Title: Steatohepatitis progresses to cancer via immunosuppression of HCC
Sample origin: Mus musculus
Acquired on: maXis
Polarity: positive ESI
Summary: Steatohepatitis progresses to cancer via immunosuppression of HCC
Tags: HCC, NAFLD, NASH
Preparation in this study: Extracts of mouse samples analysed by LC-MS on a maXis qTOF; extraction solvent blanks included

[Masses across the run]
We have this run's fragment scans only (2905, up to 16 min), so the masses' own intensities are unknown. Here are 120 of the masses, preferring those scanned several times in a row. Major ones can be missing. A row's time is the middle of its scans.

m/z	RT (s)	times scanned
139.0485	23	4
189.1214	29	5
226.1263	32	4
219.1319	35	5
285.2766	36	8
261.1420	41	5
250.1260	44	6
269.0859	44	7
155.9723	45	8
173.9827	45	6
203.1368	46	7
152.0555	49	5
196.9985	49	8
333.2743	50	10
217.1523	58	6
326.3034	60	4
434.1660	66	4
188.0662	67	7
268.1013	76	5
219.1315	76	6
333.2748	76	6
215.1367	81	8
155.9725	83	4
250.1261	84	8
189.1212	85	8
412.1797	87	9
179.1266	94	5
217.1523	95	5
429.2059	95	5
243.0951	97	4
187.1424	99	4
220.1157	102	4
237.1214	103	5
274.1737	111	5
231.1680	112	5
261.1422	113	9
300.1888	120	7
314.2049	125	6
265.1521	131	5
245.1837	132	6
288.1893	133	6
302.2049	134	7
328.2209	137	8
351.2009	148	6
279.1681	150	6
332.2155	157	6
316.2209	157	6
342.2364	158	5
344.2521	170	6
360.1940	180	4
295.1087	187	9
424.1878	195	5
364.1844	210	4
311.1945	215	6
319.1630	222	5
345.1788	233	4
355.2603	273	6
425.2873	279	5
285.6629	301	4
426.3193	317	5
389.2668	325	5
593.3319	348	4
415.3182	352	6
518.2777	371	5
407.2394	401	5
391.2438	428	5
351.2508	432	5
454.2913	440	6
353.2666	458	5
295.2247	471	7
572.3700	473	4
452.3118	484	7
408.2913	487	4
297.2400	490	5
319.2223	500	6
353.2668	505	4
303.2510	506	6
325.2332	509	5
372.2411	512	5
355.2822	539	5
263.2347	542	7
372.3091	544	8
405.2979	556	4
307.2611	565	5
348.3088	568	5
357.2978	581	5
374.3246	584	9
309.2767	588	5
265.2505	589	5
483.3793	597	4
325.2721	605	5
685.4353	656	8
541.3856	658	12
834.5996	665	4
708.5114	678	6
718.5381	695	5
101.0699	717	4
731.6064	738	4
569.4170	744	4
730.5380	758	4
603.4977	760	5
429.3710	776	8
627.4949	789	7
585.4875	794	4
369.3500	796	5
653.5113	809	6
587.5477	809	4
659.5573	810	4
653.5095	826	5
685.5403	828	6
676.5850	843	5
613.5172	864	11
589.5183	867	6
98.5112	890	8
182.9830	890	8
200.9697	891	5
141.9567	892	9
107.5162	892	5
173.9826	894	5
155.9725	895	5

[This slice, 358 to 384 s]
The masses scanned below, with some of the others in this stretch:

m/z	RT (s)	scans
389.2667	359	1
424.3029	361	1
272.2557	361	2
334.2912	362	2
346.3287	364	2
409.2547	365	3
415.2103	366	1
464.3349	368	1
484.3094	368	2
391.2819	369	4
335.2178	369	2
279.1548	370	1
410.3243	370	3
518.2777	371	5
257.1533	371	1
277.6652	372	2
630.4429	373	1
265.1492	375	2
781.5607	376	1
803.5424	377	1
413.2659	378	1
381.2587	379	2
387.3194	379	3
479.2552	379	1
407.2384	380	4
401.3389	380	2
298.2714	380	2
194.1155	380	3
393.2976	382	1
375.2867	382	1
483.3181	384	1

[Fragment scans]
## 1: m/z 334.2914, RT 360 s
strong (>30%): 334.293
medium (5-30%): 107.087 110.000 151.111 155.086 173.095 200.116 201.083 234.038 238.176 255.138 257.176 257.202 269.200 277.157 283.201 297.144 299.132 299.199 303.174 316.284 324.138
Tentative composition C18H40NO4+. A better scan would help confirm this.

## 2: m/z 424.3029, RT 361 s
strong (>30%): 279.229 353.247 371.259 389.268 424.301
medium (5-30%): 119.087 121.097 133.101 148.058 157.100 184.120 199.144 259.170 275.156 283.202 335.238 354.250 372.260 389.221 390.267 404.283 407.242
The ion is C24H42NO5+.

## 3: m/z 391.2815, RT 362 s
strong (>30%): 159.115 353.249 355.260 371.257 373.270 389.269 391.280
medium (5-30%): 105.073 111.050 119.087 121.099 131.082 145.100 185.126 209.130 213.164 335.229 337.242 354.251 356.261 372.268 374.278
The ion is C24H39O4+.

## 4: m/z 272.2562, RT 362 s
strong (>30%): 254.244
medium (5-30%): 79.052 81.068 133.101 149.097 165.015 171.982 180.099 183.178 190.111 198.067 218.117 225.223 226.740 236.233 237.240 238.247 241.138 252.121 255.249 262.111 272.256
Tentative composition C16H34NO2+.
Peaks: 272.256: precursor | 254.244: C16H32NO+ (H2O lost) | 236.233: C16H30N+ (2 H2O lost) | 133.101: C10H13+ | 81.068: C6H9+ | 79.052: C6H7+

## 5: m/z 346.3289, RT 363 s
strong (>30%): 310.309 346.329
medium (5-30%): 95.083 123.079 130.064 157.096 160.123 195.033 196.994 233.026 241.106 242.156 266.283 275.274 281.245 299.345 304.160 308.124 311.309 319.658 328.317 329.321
Tentative composition C20H44NO3+.

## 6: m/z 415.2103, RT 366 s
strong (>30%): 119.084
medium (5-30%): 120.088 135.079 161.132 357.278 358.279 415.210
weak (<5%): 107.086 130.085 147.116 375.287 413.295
C24H31O6+; most likely C24H30O6 as [M+H]+. No structure assigned.
Peaks: 415.210: precursor | 161.132: C12H17+ | 135.079: C9H11O+ | 119.084: C9H11+
Chance of each structure for C24H30O6 [M+H]+: 10% Austinoneol, C=C1C2(C)CC3=C(C)C4(C=CC(=O)OC4(C)C)CCC3(C)C1(C(=O)OC)C(=O)C2O | 4% Dimethyldibenzylidene sorbitol, Cc1ccc(C2OC3COC(c4ccc(C)c(C)c4)OC3C(C(O)CO)O2)cc1C | 3% CCc1ccc(C2OC3COC(c4ccc(CC)cc4)OC3C(C(O)CO)O2)cc1 | 83% other

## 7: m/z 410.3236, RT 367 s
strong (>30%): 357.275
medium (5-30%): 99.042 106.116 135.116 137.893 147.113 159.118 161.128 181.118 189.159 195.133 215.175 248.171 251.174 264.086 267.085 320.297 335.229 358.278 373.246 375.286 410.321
The ion is C24H44NO4+. Class: Steroids and steroid derivatives.
Peaks: 410.321: precursor | 375.286: C24H39O3+ (H2O + NH3 lost) | 357.275: C24H37O2+ (2 H2O + NH3 lost) | 215.175: C16H23+ | 135.116: C10H15+ | 99.042: C5H7O2+
Chance of each structure for C24H40O4 [M+NH4]+: 10% ChenoDeoxyCholic acid, CC(CCC(=O)O)C1CCC2C3C(O)CC4CC(O)CCC4(C)C3CCC12C | 4% CC(CC(O)C(=O)O)C1CCC2C3CCC4CC(O)CCC4(C)C3CCC12C | 86% other

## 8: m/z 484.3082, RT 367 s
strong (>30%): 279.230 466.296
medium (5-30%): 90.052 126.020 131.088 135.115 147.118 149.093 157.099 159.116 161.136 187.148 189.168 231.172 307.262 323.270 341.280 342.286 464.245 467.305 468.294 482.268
[M+H]+ of C26H45NO5S: Taurolithocholic acid, CC(CCC(=O)NCCS(=O)(=O)O)C1CCC2C3CCC4CC(O)CCC4(C)C3CCC12C, or an isomer much like it. Class: Steroids and steroid derivatives.
Peaks: 466.296: C26H44NO4S+ (H2O lost) | 341.280: C24H37O+ | 323.270: C24H35+ | 307.262: C20H35O2+ | 279.230: C18H31O2+ | 231.172: C16H23O+ | 161.136: C9H21S+ | 159.116: C12H15+ | 157.099: C12H13+ | 149.093: C10H13O+ | 147.118: C8H19S+ | 135.115: C10H15+ | 131.088: C7H15S+ | 126.020: C2H8NO3S+
Chance of each structure for C26H45NO5S [M+H]+: 48% Taurolithocholic acid, CC(CCC(=O)NCCS(=O)(=O)O)C1CCC2C3CCC4CC(O)CCC4(C)C3CCC12C | 5% CC(CCC(=O)NCCS(=O)(=O)O)C1CCC2C3C(O)CC4CCCCC4(C)C3CCC12C | 3% CCOS(=O)(=O)NC(=O)CCC(C)C1CCC2C3CCC4CC(O)CCC4(C)C3CCC12C | 44% other

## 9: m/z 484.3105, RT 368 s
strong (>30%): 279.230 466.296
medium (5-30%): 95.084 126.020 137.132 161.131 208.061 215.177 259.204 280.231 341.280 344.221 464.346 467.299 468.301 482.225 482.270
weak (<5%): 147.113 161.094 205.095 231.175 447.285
Tentatively Taurolithocholic acid, CC(CCC(=O)NCCS(=O)(=O)O)C1CCC2C3CCC4CC(O)CCC4(C)C3CCC12C or a related isomer (C26H45NO5S, [M+H]+). Class: Steroids and steroid derivatives.
Peaks: 466.296: C26H44NO4S+ (H2O lost) | 344.221: C18H34NO3S+ | 341.280: C24H37O+ | 279.230: C18H31O2+ | 231.175: C13H27OS+ | 215.177: C16H23+ | 208.061: C7H14NO4S+ | 161.131: C12H17+ | 161.094: C11H13O+ | 137.132: C10H17+ | 126.020: C2H8NO3S+ | 95.084: C7H11+
Chance of each structure for C26H45NO5S [M+H]+: 26% Taurolithocholic acid, CC(CCC(=O)NCCS(=O)(=O)O)C1CCC2C3CCC4CC(O)CCC4(C)C3CCC12C | 74% other

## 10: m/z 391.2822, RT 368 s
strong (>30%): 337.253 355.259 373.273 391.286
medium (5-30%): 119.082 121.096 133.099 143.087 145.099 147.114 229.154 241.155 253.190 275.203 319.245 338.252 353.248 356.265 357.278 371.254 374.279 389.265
Tentatively 3a,7k-chenodeoxy-cholic-acid, CC(CCC(=O)O)C1CCC2C3C(=O)CC4CC(O)CCC4(C)C3CCC12C or a related isomer (C24H38O4, [M+H]+). Class: Steroids and steroid derivatives.
Peaks: 373.273: C24H37O3+ (H2O lost) | 355.259: C24H35O2+ (2 H2O lost) | 147.114: C11H15+ | 145.099: C11H13+ | 133.099: C10H13+
Chance of each structure: 28% 3a,7k-chenodeoxy-cholic-acid, CC(CCC(=O)O)C1CCC2C3C(=O)CC4CC(O)CCC4(C)C3CCC12C as [M+H]+ | 9% 3beta-Hydroxy-11-oxo-5beta-cholan-24-oic Acid, CC(CCC(=O)O)C1CCC2C3CCC4CC(O)CCC4(C)C3C(=O)CC12C as [M+H]+ | 8% CC(CCC(=O)O)C1CCC2C3CC(=O)C4CC(O)CCC4(C)C3CCC12C as [M+H]+ | 5% 6a,12a-Dihydroxylithocholic acid, CC(CCC(=O)O)C1CCC2C3CC(O)C4CC(O)CCC4(C)C3CC(O)C12C as [M+H-H2O]+ | 3% CC(CCC(=O)O)C1CCC2C3CCC4CCCCC4(C)C3C(=O)C(O)C12C as [M+H]+ | 47% other

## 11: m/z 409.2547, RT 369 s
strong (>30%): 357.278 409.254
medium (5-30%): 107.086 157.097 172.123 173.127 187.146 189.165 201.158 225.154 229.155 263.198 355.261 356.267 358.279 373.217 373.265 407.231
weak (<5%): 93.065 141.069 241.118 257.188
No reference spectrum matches. No formula scored well. Neutral losses: C6H10O4 to 263.198. Small ions: 107.086 C8H11+.

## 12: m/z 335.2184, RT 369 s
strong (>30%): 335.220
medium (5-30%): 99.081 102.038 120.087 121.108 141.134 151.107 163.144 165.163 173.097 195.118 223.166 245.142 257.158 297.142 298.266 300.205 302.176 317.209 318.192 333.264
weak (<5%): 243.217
Tentative composition C20H31O4+. A better scan would help confirm this.

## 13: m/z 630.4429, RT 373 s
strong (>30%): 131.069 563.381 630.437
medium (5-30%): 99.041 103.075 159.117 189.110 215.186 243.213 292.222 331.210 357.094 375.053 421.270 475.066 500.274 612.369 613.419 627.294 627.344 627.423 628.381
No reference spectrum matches. Candidate ion formulas, none certain: C32H66NNaO7P+ 0.22.

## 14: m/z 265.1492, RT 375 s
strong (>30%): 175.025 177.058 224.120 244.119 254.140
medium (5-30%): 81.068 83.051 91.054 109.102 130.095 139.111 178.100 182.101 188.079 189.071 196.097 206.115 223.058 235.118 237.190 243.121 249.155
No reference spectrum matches. No formula scored well. Small ions: 130.095 C5H12N3O+, 109.102 C8H13+, 91.054 C7H7+.

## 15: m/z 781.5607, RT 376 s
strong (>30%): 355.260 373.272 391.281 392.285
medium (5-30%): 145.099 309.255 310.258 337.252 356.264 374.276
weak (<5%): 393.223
The ion is C48H77O8+. Class: Steroids and steroid derivatives.
Peaks: 391.281: C24H39O4+ | 373.272: C24H37O3+ | 355.260: C24H35O2+ | 309.255: C23H33+ | 145.099: C11H13+

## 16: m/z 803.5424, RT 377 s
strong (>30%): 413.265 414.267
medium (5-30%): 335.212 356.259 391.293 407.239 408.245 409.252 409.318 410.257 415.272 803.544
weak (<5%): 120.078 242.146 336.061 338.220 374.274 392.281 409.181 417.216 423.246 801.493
Tentative composition C48H76NaO8+. Class: Steroids and steroid derivatives.

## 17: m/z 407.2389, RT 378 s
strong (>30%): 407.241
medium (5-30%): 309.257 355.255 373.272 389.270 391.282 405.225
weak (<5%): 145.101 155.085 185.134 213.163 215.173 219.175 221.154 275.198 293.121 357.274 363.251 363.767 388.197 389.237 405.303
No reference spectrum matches. No formula scored well. Neutral losses: C5H8O4 to 275.198. Small ions: 155.085 C12H11+.

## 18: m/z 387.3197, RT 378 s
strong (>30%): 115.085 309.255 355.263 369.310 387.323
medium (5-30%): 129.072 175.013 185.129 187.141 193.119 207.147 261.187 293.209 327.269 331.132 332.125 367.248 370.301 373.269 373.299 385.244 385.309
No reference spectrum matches. No formula scored well. Neutral losses: H2O to 369.310. Small ions: 115.085 C5H11N2O+.

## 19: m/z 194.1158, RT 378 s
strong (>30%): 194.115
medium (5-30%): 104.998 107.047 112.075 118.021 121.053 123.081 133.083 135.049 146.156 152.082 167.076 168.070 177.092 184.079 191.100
Tentative composition C11H16NO2+. A better scan would help confirm this.

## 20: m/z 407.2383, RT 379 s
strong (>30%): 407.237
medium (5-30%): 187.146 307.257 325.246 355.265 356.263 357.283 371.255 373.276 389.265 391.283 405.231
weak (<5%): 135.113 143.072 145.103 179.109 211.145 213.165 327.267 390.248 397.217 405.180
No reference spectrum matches. No formula scored well.

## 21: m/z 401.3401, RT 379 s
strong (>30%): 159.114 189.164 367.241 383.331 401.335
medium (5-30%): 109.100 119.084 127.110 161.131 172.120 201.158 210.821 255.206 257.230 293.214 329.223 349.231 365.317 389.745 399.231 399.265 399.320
The ion is C27H45O2+. Much of the strong signal is not assigned to this ion.

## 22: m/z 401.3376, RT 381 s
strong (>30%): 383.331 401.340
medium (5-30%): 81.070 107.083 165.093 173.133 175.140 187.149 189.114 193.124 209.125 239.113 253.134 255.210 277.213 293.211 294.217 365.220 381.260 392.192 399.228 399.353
Tentative composition C27H45O2+. Much of the strong signal is not assigned to this ion.

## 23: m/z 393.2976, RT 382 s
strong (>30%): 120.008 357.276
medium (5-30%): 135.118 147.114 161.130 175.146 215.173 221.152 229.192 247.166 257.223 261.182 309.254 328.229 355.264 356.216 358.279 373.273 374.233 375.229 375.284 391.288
The ion is C24H41O4+. Class: Steroids and steroid derivatives.
Peaks: 375.284: C24H39O3+ (H2O lost) | 357.276: C24H37O2+ (2 H2O lost) | 309.254: C23H33+ | 261.182: C17H25O2+ | 257.223: C19H29+ | 247.166: C16H23O2+ | 229.192: C17H25+ | 221.152: C14H21O2+ | 175.146: C13H19+ | 161.130: C12H17+ | 147.114: C11H15+
Chance of each structure for C24H40O4 [M+H]+: 7% Deoxycholic acid, CC(CCC(=O)O)C1CCC2C3CCC4CC(O)CCC4(C)C3CC(O)C12C | 3% 11beta,12beta-Dihydroxy-5beta-cholan-24-oic Acid, CC(CCC(=O)O)C1CCC2C3CCC4CCCCC4(C)C3C(O)C(O)C12C | 90% other

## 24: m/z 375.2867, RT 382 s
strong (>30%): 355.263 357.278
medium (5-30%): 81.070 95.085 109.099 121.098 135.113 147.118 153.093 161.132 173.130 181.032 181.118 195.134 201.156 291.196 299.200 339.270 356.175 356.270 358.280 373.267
The ion is C24H39O3+. Class: Steroids and steroid derivatives.
Peaks: 357.278: C24H37O2+ (H2O lost) | 195.134: C12H19O2+ | 173.130: C13H17+ | 161.132: C12H17+ | 109.099: C8H13+ | 95.085: C7H11+ | 81.070: C6H9+

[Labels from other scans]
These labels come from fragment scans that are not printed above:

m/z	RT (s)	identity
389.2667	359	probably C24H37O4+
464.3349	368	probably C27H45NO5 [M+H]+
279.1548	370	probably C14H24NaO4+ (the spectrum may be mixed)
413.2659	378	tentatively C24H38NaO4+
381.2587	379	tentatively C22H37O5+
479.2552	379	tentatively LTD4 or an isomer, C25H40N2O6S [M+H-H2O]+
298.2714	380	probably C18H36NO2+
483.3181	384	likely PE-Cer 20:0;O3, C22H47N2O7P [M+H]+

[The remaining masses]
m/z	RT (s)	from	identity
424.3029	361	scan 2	probably C24H42NO5+
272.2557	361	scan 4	tentatively C16H34NO2+
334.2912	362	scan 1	tentatively C18H40NO4+
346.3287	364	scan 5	tentatively C20H44NO3+
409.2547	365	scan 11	unassigned
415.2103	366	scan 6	probably C24H30O6 [M+H]+
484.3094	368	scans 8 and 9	Taurolithocholic acid or an isomer, C26H45NO5S [M+H]+
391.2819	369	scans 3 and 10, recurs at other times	tentatively 3a,7k-chenodeoxy-cholic-acid or an isomer, C24H38O4 [M+H]+ (perhaps background, or a peak's tail)
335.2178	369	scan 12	tentatively C20H31O4+
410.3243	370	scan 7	C24H44NO4+
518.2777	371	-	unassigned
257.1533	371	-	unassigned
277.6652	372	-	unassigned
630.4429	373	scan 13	unassigned
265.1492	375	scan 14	unassigned
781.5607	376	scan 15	C48H77O8+
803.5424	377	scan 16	tentatively C48H76NaO8+
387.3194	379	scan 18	unassigned
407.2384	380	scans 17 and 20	unassigned
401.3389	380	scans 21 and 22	probably C27H45O2+ (the spectrum may be mixed)
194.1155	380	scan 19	tentatively C11H16NO2+
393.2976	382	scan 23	C24H41O4+
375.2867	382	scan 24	C24H39O3+